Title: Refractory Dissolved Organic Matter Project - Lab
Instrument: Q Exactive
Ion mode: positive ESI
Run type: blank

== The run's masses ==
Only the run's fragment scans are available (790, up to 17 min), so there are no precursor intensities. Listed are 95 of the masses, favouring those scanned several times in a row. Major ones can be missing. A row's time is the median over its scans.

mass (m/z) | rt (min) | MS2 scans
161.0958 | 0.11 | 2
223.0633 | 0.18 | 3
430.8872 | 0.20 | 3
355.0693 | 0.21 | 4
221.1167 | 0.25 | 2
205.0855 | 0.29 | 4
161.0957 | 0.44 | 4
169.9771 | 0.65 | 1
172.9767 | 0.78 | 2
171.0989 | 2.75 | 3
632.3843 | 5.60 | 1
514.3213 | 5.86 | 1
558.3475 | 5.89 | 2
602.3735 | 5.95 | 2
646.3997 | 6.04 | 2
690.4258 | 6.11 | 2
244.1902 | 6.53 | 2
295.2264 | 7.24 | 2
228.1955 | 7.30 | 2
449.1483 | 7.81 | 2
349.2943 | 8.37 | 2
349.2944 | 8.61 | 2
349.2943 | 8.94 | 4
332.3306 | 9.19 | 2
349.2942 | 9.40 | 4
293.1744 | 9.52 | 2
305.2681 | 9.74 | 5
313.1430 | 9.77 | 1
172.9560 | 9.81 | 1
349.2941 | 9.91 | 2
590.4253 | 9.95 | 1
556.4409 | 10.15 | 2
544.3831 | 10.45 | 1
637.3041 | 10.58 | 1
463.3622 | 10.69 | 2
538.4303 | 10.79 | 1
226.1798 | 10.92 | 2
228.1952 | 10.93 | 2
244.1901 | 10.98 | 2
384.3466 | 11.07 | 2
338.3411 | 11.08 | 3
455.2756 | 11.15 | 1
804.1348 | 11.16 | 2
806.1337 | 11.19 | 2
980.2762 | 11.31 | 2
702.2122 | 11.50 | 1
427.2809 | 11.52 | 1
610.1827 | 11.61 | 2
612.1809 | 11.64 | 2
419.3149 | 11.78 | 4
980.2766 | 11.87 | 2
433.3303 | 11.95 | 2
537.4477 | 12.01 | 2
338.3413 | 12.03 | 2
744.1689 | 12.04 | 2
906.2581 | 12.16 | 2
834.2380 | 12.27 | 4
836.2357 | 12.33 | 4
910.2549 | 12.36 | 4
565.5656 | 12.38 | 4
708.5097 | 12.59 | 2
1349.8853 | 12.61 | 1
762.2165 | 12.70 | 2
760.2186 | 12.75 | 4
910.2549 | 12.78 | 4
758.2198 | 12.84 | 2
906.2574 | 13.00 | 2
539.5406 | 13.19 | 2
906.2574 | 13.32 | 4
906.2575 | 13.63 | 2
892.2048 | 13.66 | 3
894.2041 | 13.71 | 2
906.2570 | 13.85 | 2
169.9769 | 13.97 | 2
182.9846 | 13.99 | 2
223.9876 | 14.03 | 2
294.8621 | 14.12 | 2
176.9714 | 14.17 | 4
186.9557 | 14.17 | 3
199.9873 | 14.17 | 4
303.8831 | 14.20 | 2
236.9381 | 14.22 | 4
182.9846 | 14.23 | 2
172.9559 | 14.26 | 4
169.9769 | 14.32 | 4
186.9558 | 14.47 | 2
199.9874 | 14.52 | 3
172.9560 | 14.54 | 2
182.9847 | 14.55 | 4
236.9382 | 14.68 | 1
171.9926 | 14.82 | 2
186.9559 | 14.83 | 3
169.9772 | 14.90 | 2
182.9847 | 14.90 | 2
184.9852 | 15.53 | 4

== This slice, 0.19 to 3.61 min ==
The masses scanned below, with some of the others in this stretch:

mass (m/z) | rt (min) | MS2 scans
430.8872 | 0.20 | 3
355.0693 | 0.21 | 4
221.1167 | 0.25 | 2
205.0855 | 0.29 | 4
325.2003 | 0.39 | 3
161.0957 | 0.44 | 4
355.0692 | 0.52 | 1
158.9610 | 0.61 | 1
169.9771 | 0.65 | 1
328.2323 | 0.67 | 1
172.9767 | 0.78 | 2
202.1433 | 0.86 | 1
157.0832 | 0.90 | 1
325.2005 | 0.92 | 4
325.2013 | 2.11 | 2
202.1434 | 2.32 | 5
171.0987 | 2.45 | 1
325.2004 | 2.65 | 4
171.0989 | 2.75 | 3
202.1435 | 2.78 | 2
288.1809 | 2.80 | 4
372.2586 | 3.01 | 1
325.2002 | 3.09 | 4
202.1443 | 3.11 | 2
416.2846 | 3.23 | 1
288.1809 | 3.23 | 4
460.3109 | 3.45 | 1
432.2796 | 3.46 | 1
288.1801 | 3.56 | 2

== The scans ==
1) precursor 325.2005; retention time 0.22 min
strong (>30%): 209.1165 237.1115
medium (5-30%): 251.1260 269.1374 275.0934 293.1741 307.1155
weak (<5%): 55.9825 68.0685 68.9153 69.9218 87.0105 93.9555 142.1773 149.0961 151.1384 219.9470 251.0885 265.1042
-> Ion C18H29O5+, likely [M+H]+ of C18H28O5; structure open. This scan alone may not settle the call.
Peak assignments: 293.1741 C17H25O4+ (loss of CH4O) | 269.1374 C14H21O5+ (loss of C4H8) | 251.1260 C14H19O4+ (loss of C4H10O) | 237.1115 C13H17O4+ (loss of C5H12O) | 209.1165 C12H17O3+

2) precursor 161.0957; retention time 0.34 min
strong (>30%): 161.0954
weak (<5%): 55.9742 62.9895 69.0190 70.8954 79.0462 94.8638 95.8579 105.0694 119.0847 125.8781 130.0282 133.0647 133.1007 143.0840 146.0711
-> The ion is C11H13O+. This scan alone may not settle the call.
Peak assignments: 161.0954 C11H13O+ precursor | 146.0711 C10H10O+• | 143.0840 C11H11+ (loss of H2O) | 133.1007 C10H13+ (loss of CO) | 133.0647 C9H9O+ (loss of C2H4) | 119.0847 C9H11+ (loss of C2H2O) | 105.0694 C8H9+ (loss of C3H4O)

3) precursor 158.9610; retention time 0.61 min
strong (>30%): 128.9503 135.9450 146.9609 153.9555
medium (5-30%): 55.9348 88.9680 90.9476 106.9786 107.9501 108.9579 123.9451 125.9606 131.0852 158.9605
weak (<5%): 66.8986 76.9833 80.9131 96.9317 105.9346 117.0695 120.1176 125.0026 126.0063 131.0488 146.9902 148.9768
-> Likely inorganic or metal-containing ion.

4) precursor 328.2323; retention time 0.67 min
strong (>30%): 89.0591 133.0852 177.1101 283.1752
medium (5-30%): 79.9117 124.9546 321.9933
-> Ion C14H34NO7+, likely [M+NH4]+ of C14H30O7; structure open. Class: Organooxygen compounds.
Peak assignments: 133.0852 C6H13O3+ | 89.0591 C4H9O2+
Possible structures for C14H30O7 [M+NH4]+ (probability): 0.37 CCOCCOCCOCCOCCOCCOCCO | 0.63 something else

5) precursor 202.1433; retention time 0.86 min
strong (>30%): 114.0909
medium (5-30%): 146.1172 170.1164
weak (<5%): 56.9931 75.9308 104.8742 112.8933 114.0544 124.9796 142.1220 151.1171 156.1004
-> Ion C10H20NO3+, likely [M+H]+ of C10H19NO3; structure open.
Peak assignments: 170.1164 C9H16NO2+ (loss of CH4O) | 146.1172 C7H16NO2+ (loss of C3H4O) | 114.0909 C6H12NO+ (loss of C4H8O2)
Possible structures for C10H19NO3 [M+H]+ (probability): 0.12 methyl 6-(propanoylamino)hexanoate, CCC(=O)NCCCCCC(=O)OC | 0.88 something else

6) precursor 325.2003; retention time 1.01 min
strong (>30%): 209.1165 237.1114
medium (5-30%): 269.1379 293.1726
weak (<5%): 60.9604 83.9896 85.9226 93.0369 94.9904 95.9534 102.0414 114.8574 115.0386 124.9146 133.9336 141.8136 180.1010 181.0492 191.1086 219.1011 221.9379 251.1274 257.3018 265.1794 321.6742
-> Ion C18H29O5+, likely [M+H]+ of C18H28O5; structure open.
Peak assignments: 293.1726 C17H25O4+ (loss of CH4O) | 269.1379 C14H21O5+ (loss of C4H8) | 237.1114 C13H17O4+ (loss of C5H12O) | 209.1165 C12H17O3+

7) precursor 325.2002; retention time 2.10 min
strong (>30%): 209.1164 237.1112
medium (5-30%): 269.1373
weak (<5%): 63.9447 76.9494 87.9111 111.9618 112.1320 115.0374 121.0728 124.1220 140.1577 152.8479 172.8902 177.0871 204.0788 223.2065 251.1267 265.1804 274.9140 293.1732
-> Ion C18H29O5+, likely [M+H]+ of C18H28O5; structure open.
Peak assignments: 293.1732 C17H25O4+ (loss of CH4O) | 269.1373 C14H21O5+ (loss of C4H8) | 251.1267 C14H19O4+ (loss of C4H10O) | 237.1112 C13H17O4+ (loss of C5H12O) | 209.1164 C12H17O3+

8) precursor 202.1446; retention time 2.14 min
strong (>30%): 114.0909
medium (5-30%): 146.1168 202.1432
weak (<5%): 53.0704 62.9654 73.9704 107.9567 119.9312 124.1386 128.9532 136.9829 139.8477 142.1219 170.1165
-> Ion C10H20NO3+, likely [M+H]+ of C10H19NO3; structure open.
Peak assignments: 202.1432 C10H20NO3+ precursor | 170.1165 C9H16NO2+ (loss of CH4O) | 146.1168 C7H16NO2+ (loss of C3H4O) | 114.0909 C6H12NO+ (loss of C4H8O2)
Possible structures for C10H19NO3 [M+H]+ (probability): 0.12 methyl 6-(propanoylamino)hexanoate, CCC(=O)NCCCCCC(=O)OC | 0.88 something else

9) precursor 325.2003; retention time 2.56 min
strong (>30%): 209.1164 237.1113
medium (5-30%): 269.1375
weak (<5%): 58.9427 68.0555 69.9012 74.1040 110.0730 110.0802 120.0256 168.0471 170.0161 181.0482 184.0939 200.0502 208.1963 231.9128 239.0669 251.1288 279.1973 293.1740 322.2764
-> Ion C18H29O5+, likely [M+H]+ of C18H28O5; structure open.
Peak assignments: 293.1740 C17H25O4+ (loss of CH4O) | 269.1375 C14H21O5+ (loss of C4H8) | 237.1113 C13H17O4+ (loss of C5H12O) | 209.1164 C12H17O3+

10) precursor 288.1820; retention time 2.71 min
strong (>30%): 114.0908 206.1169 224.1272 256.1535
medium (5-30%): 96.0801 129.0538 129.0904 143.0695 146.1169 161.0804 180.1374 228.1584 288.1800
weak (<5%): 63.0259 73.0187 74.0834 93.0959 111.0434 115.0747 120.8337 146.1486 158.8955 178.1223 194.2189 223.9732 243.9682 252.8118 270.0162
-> Small ions: 161.0804 C7H13O4+, 114.0908 C6H12NO+, 96.0801 C6H10N+.

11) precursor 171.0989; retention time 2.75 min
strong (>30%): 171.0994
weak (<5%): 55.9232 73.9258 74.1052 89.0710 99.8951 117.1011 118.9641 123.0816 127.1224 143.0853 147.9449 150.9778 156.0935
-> Small ions: 117.1011 C5H13N2O+.

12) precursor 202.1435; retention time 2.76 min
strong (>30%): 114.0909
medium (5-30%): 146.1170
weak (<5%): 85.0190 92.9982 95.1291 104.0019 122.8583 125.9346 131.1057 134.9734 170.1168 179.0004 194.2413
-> Ion C10H20NO3+, likely [M+H]+ of C10H19NO3; structure open.
Peak assignments: 146.1170 C7H16NO2+ (loss of C3H4O) | 114.0909 C6H12NO+ (loss of C4H8O2)
Possible structures for C10H19NO3 [M+H]+ (probability): 0.12 methyl 6-(propanoylamino)hexanoate, CCC(=O)NCCCCCC(=O)OC | 0.88 something else

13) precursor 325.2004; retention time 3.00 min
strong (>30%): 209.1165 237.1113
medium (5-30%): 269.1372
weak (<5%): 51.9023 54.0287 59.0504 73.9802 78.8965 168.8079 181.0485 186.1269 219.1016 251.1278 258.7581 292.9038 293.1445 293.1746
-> Ion C18H29O5+, likely [M+H]+ of C18H28O5; structure open.
Peak assignments: 293.1746 C17H25O4+ (loss of CH4O) | 269.1372 C14H21O5+ (loss of C4H8) | 237.1113 C13H17O4+ (loss of C5H12O) | 209.1165 C12H17O3+

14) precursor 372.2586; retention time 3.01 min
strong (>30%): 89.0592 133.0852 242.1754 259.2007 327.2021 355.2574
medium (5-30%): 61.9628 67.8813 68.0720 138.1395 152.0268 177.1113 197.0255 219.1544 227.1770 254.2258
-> The ion is C16H38NO8+. This scan alone may not settle the call.

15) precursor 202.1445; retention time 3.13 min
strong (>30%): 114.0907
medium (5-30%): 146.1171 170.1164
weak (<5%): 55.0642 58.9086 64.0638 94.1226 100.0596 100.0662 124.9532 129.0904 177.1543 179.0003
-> Ion C10H20NO3+, likely [M+H]+ of C10H19NO3; structure open.
Peak assignments: 170.1164 C9H16NO2+ (loss of CH4O) | 146.1171 C7H16NO2+ (loss of C3H4O) | 129.0904 C7H13O2+ (loss of C3H7NO) | 114.0907 C6H12NO+ (loss of C4H8O2)
Possible structures for C10H19NO3 [M+H]+ (probability): 0.12 methyl 6-(propanoylamino)hexanoate, CCC(=O)NCCCCCC(=O)OC | 0.88 something else

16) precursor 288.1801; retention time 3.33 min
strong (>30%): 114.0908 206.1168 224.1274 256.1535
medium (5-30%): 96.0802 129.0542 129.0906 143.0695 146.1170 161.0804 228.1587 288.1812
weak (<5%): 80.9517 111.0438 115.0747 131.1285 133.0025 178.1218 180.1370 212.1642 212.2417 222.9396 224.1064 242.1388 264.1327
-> Ion C14H26NO5+, likely [M+H]+ of C14H25NO5; structure open.
Peak assignments: 288.1812 C14H26NO5+ precursor | 256.1535 C13H22NO4+ (loss of CH4O) | 228.1587 C12H22NO3+ (loss of C2H4O2) | 224.1274 C12H18NO3+ | 206.1168 C12H16NO2+ | 180.1370 C11H18NO+ | 178.1218 C11H16NO+ | 161.0804 C7H13O4+ | 146.1170 C7H16NO2+ | 143.0695 C7H11O3+ | 129.0906 C7H13O2+ | 129.0542 C6H9O3+ | 114.0908 C6H12NO+ | 111.0438 C6H7O2+ | 96.0802 C6H10N+
Possible structures for C14H25NO5 [M+H]+ (probability): 0.10 COC(=O)CCCCCNC(=O)CCCCCC(=O)O (in silico) | 0.05 COC(=O)CCCCCNC(=O)CCCCC(=O)OC (in silico) | 0.85 something else

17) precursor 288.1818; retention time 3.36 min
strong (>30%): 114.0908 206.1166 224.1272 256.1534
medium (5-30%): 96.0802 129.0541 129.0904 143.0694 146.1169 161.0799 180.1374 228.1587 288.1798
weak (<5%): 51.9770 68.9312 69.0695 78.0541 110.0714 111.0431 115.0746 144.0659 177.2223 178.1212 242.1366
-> Ion C14H26NO5+, likely [M+H]+ of C14H25NO5; structure open. Class: Fatty Acyls.
Peak assignments: 288.1798 C14H26NO5+ precursor | 256.1534 C13H22NO4+ (loss of CH4O) | 228.1587 C12H22NO3+ (loss of C2H4O2) | 224.1272 C12H18NO3+ | 206.1166 C12H16NO2+ | 180.1374 C11H18NO+ | 161.0799 C7H13O4+ | 146.1169 C7H16NO2+ | 143.0694 C7H11O3+ | 129.0904 C7H13O2+ | 129.0541 C6H9O3+ | 114.0908 C6H12NO+ | 96.0802 C6H10N+
Possible structures for C14H25NO5 [M+H]+ (probability): 0.10 COC(=O)CCCCCNC(=O)CCCCCC(=O)O (in silico) | 0.05 COC(=O)CCCCCNC(=O)CCCCC(=O)OC (in silico) | 0.85 something else

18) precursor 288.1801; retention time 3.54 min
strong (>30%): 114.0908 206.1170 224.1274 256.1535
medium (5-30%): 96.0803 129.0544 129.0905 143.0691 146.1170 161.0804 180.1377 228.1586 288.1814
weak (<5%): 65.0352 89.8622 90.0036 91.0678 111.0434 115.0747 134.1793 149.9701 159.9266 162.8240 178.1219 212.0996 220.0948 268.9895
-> Ion C14H26NO5+, likely [M+H]+ of C14H25NO5; structure open. Class: Fatty Acyls.
Peak assignments: 288.1814 C14H26NO5+ precursor | 256.1535 C13H22NO4+ (loss of CH4O) | 228.1586 C12H22NO3+ (loss of C2H4O2) | 224.1274 C12H18NO3+ | 206.1170 C12H16NO2+ | 180.1377 C11H18NO+ | 161.0804 C7H13O4+ | 146.1170 C7H16NO2+ | 143.0691 C7H11O3+ | 129.0905 C7H13O2+ | 129.0544 C6H9O3+ | 115.0747 C6H11O2+ | 114.0908 C6H12NO+ | 96.0803 C6H10N+
Possible structures for C14H25NO5 [M+H]+ (probability): 0.10 COC(=O)CCCCCNC(=O)CCCCCC(=O)O (in silico) | 0.05 COC(=O)CCCCCNC(=O)CCCCC(=O)OC (in silico) | 0.85 something else

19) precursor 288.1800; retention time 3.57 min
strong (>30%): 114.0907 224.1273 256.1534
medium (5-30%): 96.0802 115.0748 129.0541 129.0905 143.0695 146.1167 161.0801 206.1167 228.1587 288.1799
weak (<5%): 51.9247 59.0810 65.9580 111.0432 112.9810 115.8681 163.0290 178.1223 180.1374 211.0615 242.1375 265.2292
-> Ion C14H26NO5+, likely [M+H]+ of C14H25NO5; structure open.
Peak assignments: 288.1799 C14H26NO5+ precursor | 256.1534 C13H22NO4+ (loss of CH4O) | 228.1587 C12H22NO3+ (loss of C2H4O2) | 224.1273 C12H18NO3+ | 206.1167 C12H16NO2+ | 161.0801 C7H13O4+ | 146.1167 C7H16NO2+ | 143.0695 C7H11O3+ | 129.0905 C7H13O2+ | 129.0541 C6H9O3+ | 115.0748 C6H11O2+ | 114.0907 C6H12NO+ | 96.0802 C6H10N+
Possible structures for C14H25NO5 [M+H]+ (probability): 0.10 COC(=O)CCCCCNC(=O)CCCCCC(=O)O (in silico) | 0.05 COC(=O)CCCCCNC(=O)CCCCC(=O)OC (in silico) | 0.85 something else

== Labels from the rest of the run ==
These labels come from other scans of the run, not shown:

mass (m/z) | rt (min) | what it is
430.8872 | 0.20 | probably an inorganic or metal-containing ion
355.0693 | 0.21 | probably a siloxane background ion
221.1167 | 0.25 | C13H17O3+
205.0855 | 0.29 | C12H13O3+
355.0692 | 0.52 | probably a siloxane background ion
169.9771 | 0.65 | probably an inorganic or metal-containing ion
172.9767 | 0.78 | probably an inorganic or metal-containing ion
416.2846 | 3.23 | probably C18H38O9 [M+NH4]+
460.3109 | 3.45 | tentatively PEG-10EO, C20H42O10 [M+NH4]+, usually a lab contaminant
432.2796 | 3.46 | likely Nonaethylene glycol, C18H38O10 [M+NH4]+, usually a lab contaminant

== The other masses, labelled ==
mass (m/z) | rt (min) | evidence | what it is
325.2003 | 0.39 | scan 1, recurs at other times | probably C18H28O5 [M+H]+ (perhaps background, or a peak's tail)
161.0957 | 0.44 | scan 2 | probably C11H13O+
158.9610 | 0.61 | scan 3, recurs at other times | probably an inorganic or metal-containing ion (perhaps background, or a peak's tail)
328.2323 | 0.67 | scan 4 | probably C14H30O7 [M+NH4]+
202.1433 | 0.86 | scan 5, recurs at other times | probably C10H19NO3 [M+H]+ (perhaps background, or a peak's tail)
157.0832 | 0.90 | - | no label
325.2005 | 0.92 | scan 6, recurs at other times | probably C18H28O5 [M+H]+ (perhaps background, or a peak's tail)
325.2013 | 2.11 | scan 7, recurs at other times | probably C18H28O5 [M+H]+ (perhaps background, or a peak's tail)
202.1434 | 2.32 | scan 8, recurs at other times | probably C10H19NO3 [M+H]+ (perhaps background, or a peak's tail)
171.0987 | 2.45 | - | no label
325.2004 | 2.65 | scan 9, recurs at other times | probably C18H28O5 [M+H]+ (perhaps background, or a peak's tail)
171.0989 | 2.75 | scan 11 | no label
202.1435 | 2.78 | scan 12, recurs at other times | probably C10H19NO3 [M+H]+ (perhaps background, or a peak's tail)
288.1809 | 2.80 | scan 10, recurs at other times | no label (perhaps background, or a peak's tail)
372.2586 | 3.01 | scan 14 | probably C16H38NO8+
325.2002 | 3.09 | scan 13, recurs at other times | probably C18H28O5 [M+H]+ (perhaps background, or a peak's tail)
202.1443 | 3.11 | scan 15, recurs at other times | probably C10H19NO3 [M+H]+ (perhaps background, or a peak's tail)
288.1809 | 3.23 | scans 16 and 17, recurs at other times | probably C14H25NO5 [M+H]+ (perhaps background, or a peak's tail)
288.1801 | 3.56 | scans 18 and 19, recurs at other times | probably C14H25NO5 [M+H]+ (perhaps background, or a peak's tail)